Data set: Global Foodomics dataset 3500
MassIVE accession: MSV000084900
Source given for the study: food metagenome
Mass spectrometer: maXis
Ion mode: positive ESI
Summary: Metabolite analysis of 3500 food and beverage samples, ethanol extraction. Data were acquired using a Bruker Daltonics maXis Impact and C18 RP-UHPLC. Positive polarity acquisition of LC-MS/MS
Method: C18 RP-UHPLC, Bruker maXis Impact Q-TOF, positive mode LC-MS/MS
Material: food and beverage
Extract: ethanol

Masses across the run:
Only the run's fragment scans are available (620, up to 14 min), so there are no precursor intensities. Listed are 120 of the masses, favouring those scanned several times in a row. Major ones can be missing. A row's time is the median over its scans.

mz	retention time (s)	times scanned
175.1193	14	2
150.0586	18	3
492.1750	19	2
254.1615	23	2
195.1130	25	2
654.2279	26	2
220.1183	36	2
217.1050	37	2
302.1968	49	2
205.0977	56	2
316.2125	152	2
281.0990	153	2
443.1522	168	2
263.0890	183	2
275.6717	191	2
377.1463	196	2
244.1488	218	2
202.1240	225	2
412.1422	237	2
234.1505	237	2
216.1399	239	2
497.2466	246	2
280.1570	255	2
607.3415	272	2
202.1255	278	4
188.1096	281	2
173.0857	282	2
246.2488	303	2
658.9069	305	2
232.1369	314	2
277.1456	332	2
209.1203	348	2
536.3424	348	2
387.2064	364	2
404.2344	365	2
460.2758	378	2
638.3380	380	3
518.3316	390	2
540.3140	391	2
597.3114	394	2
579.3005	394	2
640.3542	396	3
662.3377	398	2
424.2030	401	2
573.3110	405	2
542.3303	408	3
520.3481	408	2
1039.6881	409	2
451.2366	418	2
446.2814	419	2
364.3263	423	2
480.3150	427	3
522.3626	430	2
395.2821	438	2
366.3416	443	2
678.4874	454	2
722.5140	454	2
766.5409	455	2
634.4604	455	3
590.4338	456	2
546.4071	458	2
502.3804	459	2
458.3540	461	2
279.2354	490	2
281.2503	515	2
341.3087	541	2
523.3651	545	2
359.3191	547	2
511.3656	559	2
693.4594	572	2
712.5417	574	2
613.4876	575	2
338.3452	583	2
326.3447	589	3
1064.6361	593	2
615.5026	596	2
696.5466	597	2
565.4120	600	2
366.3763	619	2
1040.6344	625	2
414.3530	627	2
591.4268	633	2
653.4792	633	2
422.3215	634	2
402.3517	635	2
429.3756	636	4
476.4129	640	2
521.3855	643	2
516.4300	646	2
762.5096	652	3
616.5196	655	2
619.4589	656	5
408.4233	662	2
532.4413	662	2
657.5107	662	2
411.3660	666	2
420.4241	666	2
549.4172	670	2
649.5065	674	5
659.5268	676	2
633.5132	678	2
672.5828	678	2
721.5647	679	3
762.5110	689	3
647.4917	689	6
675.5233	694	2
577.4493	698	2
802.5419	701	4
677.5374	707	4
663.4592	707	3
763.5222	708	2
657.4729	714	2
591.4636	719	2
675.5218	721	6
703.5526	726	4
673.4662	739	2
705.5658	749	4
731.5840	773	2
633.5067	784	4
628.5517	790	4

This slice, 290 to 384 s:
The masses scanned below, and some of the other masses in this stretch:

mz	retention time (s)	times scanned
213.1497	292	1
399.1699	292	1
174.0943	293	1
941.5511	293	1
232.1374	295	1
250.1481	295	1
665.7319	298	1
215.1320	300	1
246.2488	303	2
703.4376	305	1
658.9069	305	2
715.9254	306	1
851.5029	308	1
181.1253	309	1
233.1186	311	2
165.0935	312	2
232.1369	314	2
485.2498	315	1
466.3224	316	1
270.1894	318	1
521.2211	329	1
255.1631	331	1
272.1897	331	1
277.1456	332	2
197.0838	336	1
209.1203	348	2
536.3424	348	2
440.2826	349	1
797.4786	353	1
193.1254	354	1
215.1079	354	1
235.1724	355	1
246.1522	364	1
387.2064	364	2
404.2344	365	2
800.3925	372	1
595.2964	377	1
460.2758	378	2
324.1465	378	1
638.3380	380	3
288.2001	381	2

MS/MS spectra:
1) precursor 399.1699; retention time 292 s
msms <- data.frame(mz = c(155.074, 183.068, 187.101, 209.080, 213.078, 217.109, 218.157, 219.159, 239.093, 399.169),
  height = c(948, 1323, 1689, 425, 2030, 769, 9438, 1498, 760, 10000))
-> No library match. Candidate ion formulas, none certain: C18H28N2O6P+, score 0.13.

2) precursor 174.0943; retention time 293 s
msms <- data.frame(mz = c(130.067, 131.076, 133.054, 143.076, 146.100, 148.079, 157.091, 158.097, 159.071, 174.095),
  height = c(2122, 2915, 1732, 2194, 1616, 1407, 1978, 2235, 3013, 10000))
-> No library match. No confident formula. Losses from the precursor: CO to 146.100.

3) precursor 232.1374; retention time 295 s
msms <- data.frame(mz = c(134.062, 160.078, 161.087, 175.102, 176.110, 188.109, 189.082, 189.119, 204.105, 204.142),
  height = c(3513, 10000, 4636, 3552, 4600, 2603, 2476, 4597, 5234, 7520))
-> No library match. No confident formula. Losses from the precursor: CO to 204.142, C2H4 to 204.105.

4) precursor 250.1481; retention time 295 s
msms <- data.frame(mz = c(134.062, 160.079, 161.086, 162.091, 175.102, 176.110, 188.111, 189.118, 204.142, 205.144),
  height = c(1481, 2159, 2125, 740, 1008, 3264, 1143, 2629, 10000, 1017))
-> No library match. Candidate ion formulas, none certain: C11H24NO3S+, score 0.83. Top candidate: [M+H]+ of C11H23NO3S. If C11H24NO3S+: fragments: 204.142 C10H22NOS+, 188.111 C9H18NOS+, 176.110 C8H18NOS+, 160.079 C7H14NOS+. Losses from the precursor: CH2O2 to 204.142.

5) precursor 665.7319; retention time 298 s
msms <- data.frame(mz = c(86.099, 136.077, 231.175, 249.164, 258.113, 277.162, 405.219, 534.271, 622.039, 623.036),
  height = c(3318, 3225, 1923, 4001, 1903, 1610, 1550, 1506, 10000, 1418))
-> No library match. No confident formula. By mass alone: 86.099 C5H12N+. Often a marker: 86.099 (leucine or isoleucine immonium); isomers are possible.

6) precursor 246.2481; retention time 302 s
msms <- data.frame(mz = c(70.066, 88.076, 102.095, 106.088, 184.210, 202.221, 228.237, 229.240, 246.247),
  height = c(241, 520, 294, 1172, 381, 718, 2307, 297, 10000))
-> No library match. No confident formula. Losses from the precursor: H2O to 228.237.

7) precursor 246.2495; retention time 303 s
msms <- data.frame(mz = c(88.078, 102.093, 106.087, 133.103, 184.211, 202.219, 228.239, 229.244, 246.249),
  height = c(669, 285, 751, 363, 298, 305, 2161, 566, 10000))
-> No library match. No confident formula. Losses from the precursor: H2O to 228.239.

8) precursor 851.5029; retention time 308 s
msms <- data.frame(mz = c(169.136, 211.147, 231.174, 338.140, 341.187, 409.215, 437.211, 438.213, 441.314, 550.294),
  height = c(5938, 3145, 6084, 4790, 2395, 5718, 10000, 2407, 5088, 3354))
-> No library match. No confident formula. By mass alone: 169.136 C9H17N2O+.

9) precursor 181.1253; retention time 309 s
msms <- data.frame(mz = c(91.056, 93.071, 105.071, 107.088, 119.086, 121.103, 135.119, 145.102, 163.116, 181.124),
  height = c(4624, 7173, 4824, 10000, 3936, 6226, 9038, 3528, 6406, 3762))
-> Likely formula C11H16O2 ([M+H]+, ion C11H17O2+).
Peaks:
m/z 181.124 C11H17O2+ precursor
m/z 145.102 C11H13+ (loss of 2 H2O)
m/z 135.119 C10H15+ (loss of CH2O2)
m/z 121.103 C9H13+ (loss of C2H4O2)
m/z 119.086 C9H11+ (loss of C2H6O2)
m/z 105.071 C8H9+ (loss of C3H8O2)
m/z 93.071 C7H9+ (loss of C4H8O2)
m/z 91.056 C7H7+ (loss of C4H10O2)

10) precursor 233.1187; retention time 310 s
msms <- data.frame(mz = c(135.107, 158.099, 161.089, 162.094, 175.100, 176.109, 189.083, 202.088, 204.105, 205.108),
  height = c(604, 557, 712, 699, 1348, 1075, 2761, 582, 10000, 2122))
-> Ion formula probably C14H17O3+. This scan alone may not settle the call. Some main peaks are unassigned, so the spectrum may be mixed.

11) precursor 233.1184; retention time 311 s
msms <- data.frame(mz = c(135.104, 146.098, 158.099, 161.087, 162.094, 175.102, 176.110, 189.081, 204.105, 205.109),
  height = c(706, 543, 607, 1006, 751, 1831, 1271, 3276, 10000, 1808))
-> Ion formula probably C14H17O3+. This scan alone may not settle the call. Some main peaks are unassigned, so the spectrum may be mixed.

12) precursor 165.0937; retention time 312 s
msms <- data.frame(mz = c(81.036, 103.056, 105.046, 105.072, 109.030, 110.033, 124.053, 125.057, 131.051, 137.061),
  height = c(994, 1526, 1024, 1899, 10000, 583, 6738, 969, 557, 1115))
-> Likely formula C10H12O2 ([M+H]+, ion C10H13O2+).
Peaks:
m/z 137.061 C8H9O2+ (loss of C2H4)
m/z 131.051 C9H7O+
m/z 109.030 C6H5O2+ (loss of C4H8)
m/z 105.072 C8H9+ (loss of C2H4O2)
m/z 103.056 C8H7+ (loss of C2H6O2)
m/z 81.036 C5H5O+ (loss of C5H8O)

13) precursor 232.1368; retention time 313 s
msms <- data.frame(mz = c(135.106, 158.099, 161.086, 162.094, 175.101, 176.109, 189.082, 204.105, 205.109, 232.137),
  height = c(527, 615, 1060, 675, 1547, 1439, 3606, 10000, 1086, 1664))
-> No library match. Candidate ion formulas, none certain: C11H22NO2S+, score 0.32. Losses from the precursor: C2H4 to 204.105.

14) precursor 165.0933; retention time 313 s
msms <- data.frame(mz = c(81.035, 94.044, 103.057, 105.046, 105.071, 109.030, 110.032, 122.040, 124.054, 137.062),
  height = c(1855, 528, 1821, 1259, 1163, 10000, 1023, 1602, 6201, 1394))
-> Composition C10H13O2+; not identified further. This scan alone may not settle the call. Some main peaks are unassigned, so the spectrum may be mixed.

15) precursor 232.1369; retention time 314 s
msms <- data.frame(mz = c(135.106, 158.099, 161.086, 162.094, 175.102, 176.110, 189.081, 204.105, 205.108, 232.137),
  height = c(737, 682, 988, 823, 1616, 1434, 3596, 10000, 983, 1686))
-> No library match. Candidate ion formulas, none certain: C11H22NO2S+, score 0.66. Top candidate: [M+H]+ of C11H21NO2S. If C11H22NO2S+: peaks explained: 204.105 C9H18NO2S+, 176.110 C8H18NOS+, 158.099 C8H16NS+. Losses from the precursor: C2H4 to 204.105.

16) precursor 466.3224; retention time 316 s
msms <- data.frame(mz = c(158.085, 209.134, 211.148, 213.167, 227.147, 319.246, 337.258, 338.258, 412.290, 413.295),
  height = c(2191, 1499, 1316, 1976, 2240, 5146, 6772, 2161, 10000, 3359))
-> Likely glycocholic acid, CC(CCC(=O)NCC(=O)O)C1CCC2C3C(O)CC4CC(O)CCC4(C)C3CC(O)C12C (C26H43NO6, [M+H]+). Class: Steroids and steroid derivatives.
Chance of each structure for C26H43NO6 [M+H]+:
glycocholic acid, CC(CCC(=O)NCC(=O)O)C1CCC2C3C(O)CC4CC(O)CCC4(C)C3CC(O)C12C: 87%
none of these: 13%
Peaks:
m/z 412.290 C26H38NO3+ (loss of 3 H2O)
m/z 211.148 C16H19+
m/z 209.134 C16H17+

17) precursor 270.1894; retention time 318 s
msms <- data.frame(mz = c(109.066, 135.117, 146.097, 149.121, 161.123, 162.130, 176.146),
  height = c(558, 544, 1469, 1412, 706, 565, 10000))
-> Ion formula probably C18H24NO+.
Peaks:
m/z 176.146 C12H18N+ (loss of C6H6O)
m/z 146.097 C10H12N+
m/z 135.117 C10H15+
m/z 109.066 C7H9O+

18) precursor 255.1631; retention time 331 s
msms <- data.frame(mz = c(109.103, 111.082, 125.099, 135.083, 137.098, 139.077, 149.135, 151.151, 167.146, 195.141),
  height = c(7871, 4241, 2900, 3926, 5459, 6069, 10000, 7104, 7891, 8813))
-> Composition C14H23O4+; not identified further.
Peaks:
m/z 195.141 C12H19O2+ (loss of C2H4O2)
m/z 149.135 C11H17+
m/z 139.077 C8H11O2+
m/z 137.098 C9H13O+
m/z 111.082 C7H11O+
m/z 109.103 C8H13+

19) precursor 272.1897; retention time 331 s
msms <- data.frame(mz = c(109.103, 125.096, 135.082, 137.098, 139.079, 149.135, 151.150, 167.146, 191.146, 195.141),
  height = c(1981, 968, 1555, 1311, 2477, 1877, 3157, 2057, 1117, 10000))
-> Likely formula C14H22O4 ([M+NH4]+, ion C14H26NO4+). This scan alone may not settle the call.
Peaks:
m/z 195.141 C12H19O2+ (loss of C2H7NO2)
m/z 191.146 C13H19O+
m/z 151.150 C11H19+
m/z 149.135 C11H17+
m/z 137.098 C9H13O+
m/z 135.082 C9H11O+
m/z 125.096 C8H13O+
m/z 109.103 C8H13+

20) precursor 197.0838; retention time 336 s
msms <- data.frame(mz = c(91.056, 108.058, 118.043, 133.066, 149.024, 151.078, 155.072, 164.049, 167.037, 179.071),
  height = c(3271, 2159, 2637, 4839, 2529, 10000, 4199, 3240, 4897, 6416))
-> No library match. No confident formula. Losses from the precursor: CH2O2 to 151.078.

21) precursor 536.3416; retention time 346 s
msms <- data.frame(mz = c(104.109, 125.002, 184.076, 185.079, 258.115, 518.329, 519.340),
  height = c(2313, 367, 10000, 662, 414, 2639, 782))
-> Ion formula probably C26H51NO8P+. This scan alone may not settle the call.
Peaks:
m/z 518.329 C26H49NO7P+ (loss of H2O)
m/z 258.115 C15H16NO3+
m/z 184.076 C12H10NO+

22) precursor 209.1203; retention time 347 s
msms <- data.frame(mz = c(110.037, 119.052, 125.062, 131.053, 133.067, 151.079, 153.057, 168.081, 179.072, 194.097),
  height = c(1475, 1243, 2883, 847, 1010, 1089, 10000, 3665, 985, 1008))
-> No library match. No confident formula. Losses from the precursor: C4H8 to 153.057. By mass alone: 125.062 C7H9O2+.

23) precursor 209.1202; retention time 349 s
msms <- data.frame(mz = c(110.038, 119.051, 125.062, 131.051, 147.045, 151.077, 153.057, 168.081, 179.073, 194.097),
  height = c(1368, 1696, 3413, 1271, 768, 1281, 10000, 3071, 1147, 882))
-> Composition C12H17O3+; not identified further. This scan alone may not settle the call.
Peaks:
m/z 153.057 C8H9O3+ (loss of C4H8)
m/z 151.077 C9H11O2+ (loss of C3H6O)
m/z 147.045 C9H7O2+
m/z 131.051 C9H7O+
m/z 125.062 C7H9O2+ (loss of C5H8O)
m/z 119.051 C8H7O+ (loss of C4H10O2)

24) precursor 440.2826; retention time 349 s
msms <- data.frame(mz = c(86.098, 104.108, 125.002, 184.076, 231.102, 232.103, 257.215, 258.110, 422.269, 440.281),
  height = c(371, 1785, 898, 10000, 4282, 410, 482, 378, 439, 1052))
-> Probably LPC 12:0, C20H42NO7P, as [M+H]+. This scan alone may not settle the call.
Peaks:
m/z 440.281 C20H43NO7P+ precursor
m/z 422.269 C20H41NO6P+ (loss of H2O)
m/z 184.076 C12H10NO+
m/z 125.002 C2H6O4P+
m/z 104.108 C5H14NO+

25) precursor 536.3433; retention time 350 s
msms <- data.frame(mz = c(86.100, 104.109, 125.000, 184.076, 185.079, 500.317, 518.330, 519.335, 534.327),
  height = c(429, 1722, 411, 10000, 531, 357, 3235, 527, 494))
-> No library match. Candidate ion formulas, none certain: C24H51NNaO10+, score 0.56. Top candidate: [M+Na]+ of C24H51NO10. If C24H51NNaO10+: peaks explained: 518.330 C24H49NNaO9+, 184.076 C12H10NO+, 104.109 C5H14NO+. Losses from the precursor: H2O to 518.330.

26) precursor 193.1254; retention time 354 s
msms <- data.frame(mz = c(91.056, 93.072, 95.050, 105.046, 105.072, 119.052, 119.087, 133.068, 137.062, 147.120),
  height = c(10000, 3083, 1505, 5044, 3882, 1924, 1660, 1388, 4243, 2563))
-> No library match. No confident formula. Losses from the precursor: CH2O2 to 147.120, C4H8 to 137.062. By mass alone: 93.072 C7H9+.

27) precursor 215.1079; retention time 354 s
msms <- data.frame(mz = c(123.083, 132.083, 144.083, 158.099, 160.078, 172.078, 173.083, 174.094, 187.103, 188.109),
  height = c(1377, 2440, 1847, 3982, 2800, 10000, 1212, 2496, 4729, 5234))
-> Ion formula probably C14H15O2+. Possibly formed in the source. Some main peaks are unassigned, so the spectrum may be mixed.

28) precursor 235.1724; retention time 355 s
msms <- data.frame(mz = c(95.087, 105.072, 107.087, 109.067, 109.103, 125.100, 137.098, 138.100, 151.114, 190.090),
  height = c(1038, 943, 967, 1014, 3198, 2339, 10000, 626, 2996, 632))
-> Likely formula C15H22O2 ([M+H]+, ion C15H23O2+).
Chance of each structure for C15H22O2 [M+H]+:
CC(C)=CC(=O)CC(C)C1CCC(C)=CC1=O: 29%
none of these: 71%
Peaks:
m/z 151.114 C10H15O+ (loss of C5H8O)
m/z 137.098 C9H13O+ (loss of C6H10O)
m/z 109.103 C8H13+
m/z 109.067 C7H9O+
m/z 107.087 C8H11+
m/z 95.087 C7H11+

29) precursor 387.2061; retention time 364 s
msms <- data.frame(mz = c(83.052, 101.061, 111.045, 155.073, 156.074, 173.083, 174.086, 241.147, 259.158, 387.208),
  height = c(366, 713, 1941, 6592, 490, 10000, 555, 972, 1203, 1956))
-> Tentatively CC1(C)COC(=O)CCCCC(=O)OCCOC(=O)CCCCC(=O)OC1 (C19H30O8, [M+H]+). Class: Carboxylic acids and derivatives.
Chance of each structure for C19H30O8 [M+H]+:
CC1(C)COC(=O)CCCCC(=O)OCCOC(=O)CCCCC(=O)OC1: 67%
none of these: 33%
Peaks:
m/z 241.147 C13H21O4+
m/z 173.083 C8H13O4+
m/z 155.073 C8H11O3+
m/z 111.045 C6H7O2+
m/z 101.061 C5H9O2+

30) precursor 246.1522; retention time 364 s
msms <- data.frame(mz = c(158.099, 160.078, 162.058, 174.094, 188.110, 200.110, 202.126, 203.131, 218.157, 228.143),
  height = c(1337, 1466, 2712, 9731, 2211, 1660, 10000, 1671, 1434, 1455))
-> Ion formula probably C15H20NO2+. This scan alone may not settle the call.

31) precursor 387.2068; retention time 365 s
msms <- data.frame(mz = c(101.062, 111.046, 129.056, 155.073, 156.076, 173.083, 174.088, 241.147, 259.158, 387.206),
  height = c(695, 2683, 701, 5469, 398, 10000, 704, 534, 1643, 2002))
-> Tentatively CC1(C)COC(=O)CCCCC(=O)OCCOC(=O)CCCCC(=O)OC1 (C19H30O8, [M+H]+).
Chance of each structure for C19H30O8 [M+H]+:
CC1(C)COC(=O)CCCCC(=O)OCCOC(=O)CCCCC(=O)OC1: 67%
none of these: 33%
Peaks:
m/z 387.206 C19H31O8+ precursor
m/z 259.158 C13H23O5+
m/z 241.147 C13H21O4+
m/z 173.083 C8H13O4+
m/z 155.073 C8H11O3+
m/z 129.056 C6H9O3+
m/z 111.046 C6H7O2+
m/z 101.062 C5H9O2+

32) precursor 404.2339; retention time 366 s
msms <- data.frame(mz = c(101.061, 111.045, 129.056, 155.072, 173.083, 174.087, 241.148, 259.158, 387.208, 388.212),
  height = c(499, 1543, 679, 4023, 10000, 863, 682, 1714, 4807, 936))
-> Elutes with scan 29, and together they fit one molecule, C19H30O8, as [M+H]+ there and [M+NH4]+ here. The ion is then C19H34NO8+.
Chance of each structure for C19H30O8 [M+NH4]+:
CC1(C)COC(=O)CCCCC(=O)OCCOC(=O)CCCCC(=O)OC1: 27%
none of these: 73%
Peaks:
m/z 173.083 C8H13O4+
m/z 155.072 C8H11O3+
m/z 129.056 C6H9O3+
m/z 111.045 C6H7O2+
m/z 101.061 C5H9O2+

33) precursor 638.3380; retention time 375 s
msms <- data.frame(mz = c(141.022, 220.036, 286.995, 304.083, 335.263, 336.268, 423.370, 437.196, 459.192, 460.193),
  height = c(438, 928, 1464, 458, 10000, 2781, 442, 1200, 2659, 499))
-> Ion formula probably C29H53NO12P+. This scan alone may not settle the call.
Peaks:
m/z 437.196 C19H34O9P+
m/z 286.995 C10H8O8P+

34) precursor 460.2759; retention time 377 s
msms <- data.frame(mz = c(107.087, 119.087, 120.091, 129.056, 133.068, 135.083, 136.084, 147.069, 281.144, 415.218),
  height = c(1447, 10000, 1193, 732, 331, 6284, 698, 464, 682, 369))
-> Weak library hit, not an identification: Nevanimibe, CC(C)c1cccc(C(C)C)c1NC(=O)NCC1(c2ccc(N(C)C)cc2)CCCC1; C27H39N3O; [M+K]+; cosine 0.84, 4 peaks. No confident formula. By mass alone: 107.087 C8H11+.

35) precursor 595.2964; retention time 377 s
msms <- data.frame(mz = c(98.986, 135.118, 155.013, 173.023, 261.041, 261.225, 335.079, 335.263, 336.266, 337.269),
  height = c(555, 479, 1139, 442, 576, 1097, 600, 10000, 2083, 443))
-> Probably LPI 18:3, C27H47O12P, as [M+H]+.
Peaks:
m/z 335.263 C21H35O3+
m/z 335.079 C9H20O11P+
m/z 261.041 C13H9O6+
m/z 135.118 C10H15+
m/z 98.986 H4O4P+

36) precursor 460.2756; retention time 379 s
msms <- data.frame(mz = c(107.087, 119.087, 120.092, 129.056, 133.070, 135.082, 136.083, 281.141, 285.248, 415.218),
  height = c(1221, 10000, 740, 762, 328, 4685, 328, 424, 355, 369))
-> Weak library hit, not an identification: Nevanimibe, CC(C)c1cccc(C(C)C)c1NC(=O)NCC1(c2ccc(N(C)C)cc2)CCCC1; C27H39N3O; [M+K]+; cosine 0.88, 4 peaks. No confident formula. By mass alone: 107.087 C8H11+.

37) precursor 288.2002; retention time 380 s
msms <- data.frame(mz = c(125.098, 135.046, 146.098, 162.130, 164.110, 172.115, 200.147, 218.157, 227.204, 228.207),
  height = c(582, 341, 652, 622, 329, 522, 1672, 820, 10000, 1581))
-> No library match. Candidate ion formulas, none certain: C15H30NO2S+, score 0.41.

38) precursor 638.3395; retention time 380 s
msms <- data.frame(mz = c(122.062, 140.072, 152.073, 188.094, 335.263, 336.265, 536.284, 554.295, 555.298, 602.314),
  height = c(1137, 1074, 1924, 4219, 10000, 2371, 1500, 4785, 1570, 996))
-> [M+H]+ of C29H52NO12P; a weak lead is Hexosyl LPE 18:3, CCC=CCC=CCC=CCCCCCCCC(=O)OC(CO)COP(=O)(O)OCCNC1OC(CO)C(O)C(O)C1O or something close to it. Class: Glycerophospholipids.
Chance of each structure for C29H52NO12P [M+H]+:
Hexosyl LPE 18:3, CCC=CCC=CCC=CCCCCCCCC(=O)OC(CO)COP(=O)(O)OCCNC1OC(CO)C(O)C(O)C1O: 19%
CCC=CCC=CCC=CCCCCCCCC(=O)OCC(O)COP(=O)(O)OCCNCC1(O)OCC(O)C(O)C1O (in silico): 7%
CCC=CCC=CCC=CCCCCCCCC(=O)OC(CO)COP(=O)(O)OCCNCC1(O)OCC(O)C(O)C1O (in silico): 4%
none of these: 70%
Peaks:
m/z 602.314 C29H49NO10P+ (loss of 2 H2O)
m/z 188.094 C8H14NO4+
m/z 140.072 C7H10NO2+
m/z 122.062 C7H8NO+

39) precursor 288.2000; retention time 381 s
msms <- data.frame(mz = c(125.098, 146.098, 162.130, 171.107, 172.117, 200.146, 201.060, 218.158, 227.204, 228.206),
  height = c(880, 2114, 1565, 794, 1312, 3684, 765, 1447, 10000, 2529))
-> Ion formula probably C18H26NO2+. This scan alone may not settle the call. Some main peaks are unassigned, so the spectrum may be mixed.

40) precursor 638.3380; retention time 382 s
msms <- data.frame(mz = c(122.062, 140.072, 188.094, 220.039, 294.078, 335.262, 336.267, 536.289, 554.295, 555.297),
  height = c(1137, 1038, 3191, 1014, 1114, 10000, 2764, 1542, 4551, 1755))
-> [M+H]+ of C29H52NO12P; a weak lead is Hexosyl LPE 18:3, CCC=CCC=CCC=CCCCCCCCC(=O)OC(CO)COP(=O)(O)OCCNC1OC(CO)C(O)C(O)C1O or something close to it. Class: Glycerophospholipids. This scan alone may not settle the call.
Chance of each structure for C29H52NO12P [M+H]+:
Hexosyl LPE 18:3, CCC=CCC=CCC=CCCCCCCCC(=O)OC(CO)COP(=O)(O)OCCNC1OC(CO)C(O)C(O)C1O: 17%
CCC=CCC=CCC=CCCCCCCCC(=O)OCC(O)COP(=O)(O)OCCNCC1(O)OCC(O)C(O)C1O (in silico): 6%
CCC=CCC=CCC=CCCCCCCCC(=O)OC(CO)COP(=O)(O)OCCNCC1(O)OCC(O)C(O)C1O (in silico): 4%
none of these: 73%
Peaks:
m/z 188.094 C8H14NO4+
m/z 140.072 C7H10NO2+
m/z 122.062 C7H8NO+

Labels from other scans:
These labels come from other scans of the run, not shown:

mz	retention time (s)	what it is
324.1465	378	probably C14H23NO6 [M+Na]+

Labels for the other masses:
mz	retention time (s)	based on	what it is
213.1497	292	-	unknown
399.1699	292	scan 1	unknown
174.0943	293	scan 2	unknown
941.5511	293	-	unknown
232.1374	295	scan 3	unknown
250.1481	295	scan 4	unknown
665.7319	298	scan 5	unknown
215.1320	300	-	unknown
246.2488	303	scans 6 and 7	unknown
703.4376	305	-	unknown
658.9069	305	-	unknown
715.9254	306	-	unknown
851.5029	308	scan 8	unknown
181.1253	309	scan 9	probably C11H16O2 [M+H]+
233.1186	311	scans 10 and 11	tentatively C14H17O3+ (the spectrum may be mixed)
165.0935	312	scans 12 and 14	probably C10H12O2 [M+H]+
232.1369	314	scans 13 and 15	unknown
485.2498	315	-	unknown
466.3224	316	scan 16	likely glycocholic acid, C26H43NO6 [M+H]+
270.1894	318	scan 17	tentatively C18H24NO+
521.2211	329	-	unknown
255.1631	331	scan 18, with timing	probably [M+H]+ of the molecule that gives 272.1897 (C14H22O4)
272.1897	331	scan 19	probably C14H22O4 [M+NH4]+
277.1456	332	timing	probably [M+Na]+ of the molecule that gives 272.1897 (C14H22O4)
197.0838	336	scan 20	unknown
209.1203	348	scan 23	probably C12H17O3+
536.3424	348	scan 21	tentatively C26H51NO8P+
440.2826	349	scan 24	likely LPC 12:0, C20H42NO7P [M+H]+, often an added standard
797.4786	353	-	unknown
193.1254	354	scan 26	unknown
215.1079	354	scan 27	tentatively C14H15O2+ (the spectrum may be mixed)
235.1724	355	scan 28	probably C15H22O2 [M+H]+
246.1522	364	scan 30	tentatively C15H20NO2+
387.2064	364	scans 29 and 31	tentatively CC1(C)COC(=O)CCCCC(=O)OCCOC(=O)CCCCC(=O)OC1, C19H30O8 [M+H]+, usually a lab contaminant
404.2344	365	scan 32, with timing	probably [M+NH4]+ of the molecule that gives 387.2064 (tentatively CC1(C)COC(=O)CCCCC(=O)OCCOC(=O)CCCCC(=O)OC1), usually a lab contaminant
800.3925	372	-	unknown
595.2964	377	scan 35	likely LPI 18:3, C27H47O12P [M+H]+
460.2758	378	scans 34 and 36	unknown
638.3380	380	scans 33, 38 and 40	tentatively Hexosyl LPE 18:3 or an isomer, C29H52NO12P [M+H]+
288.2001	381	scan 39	tentatively C18H26NO2+ (the spectrum may be mixed)

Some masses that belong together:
- At 331 s, 3 masses probably come from one molecule, C14H22O4: 272.1897 [M+NH4]+, 255.1631 [M+H]+ and 277.1456 [M+Na]+.
- At 364 s, 2 masses probably come from one molecule, tentatively CC1(C)COC(=O)CCCCC(=O)OCCOC(=O)CCCCC(=O)OC1 (C19H30O8), usually a lab contaminant: 387.2064 [M+H]+ and 404.2344 [M+NH4]+.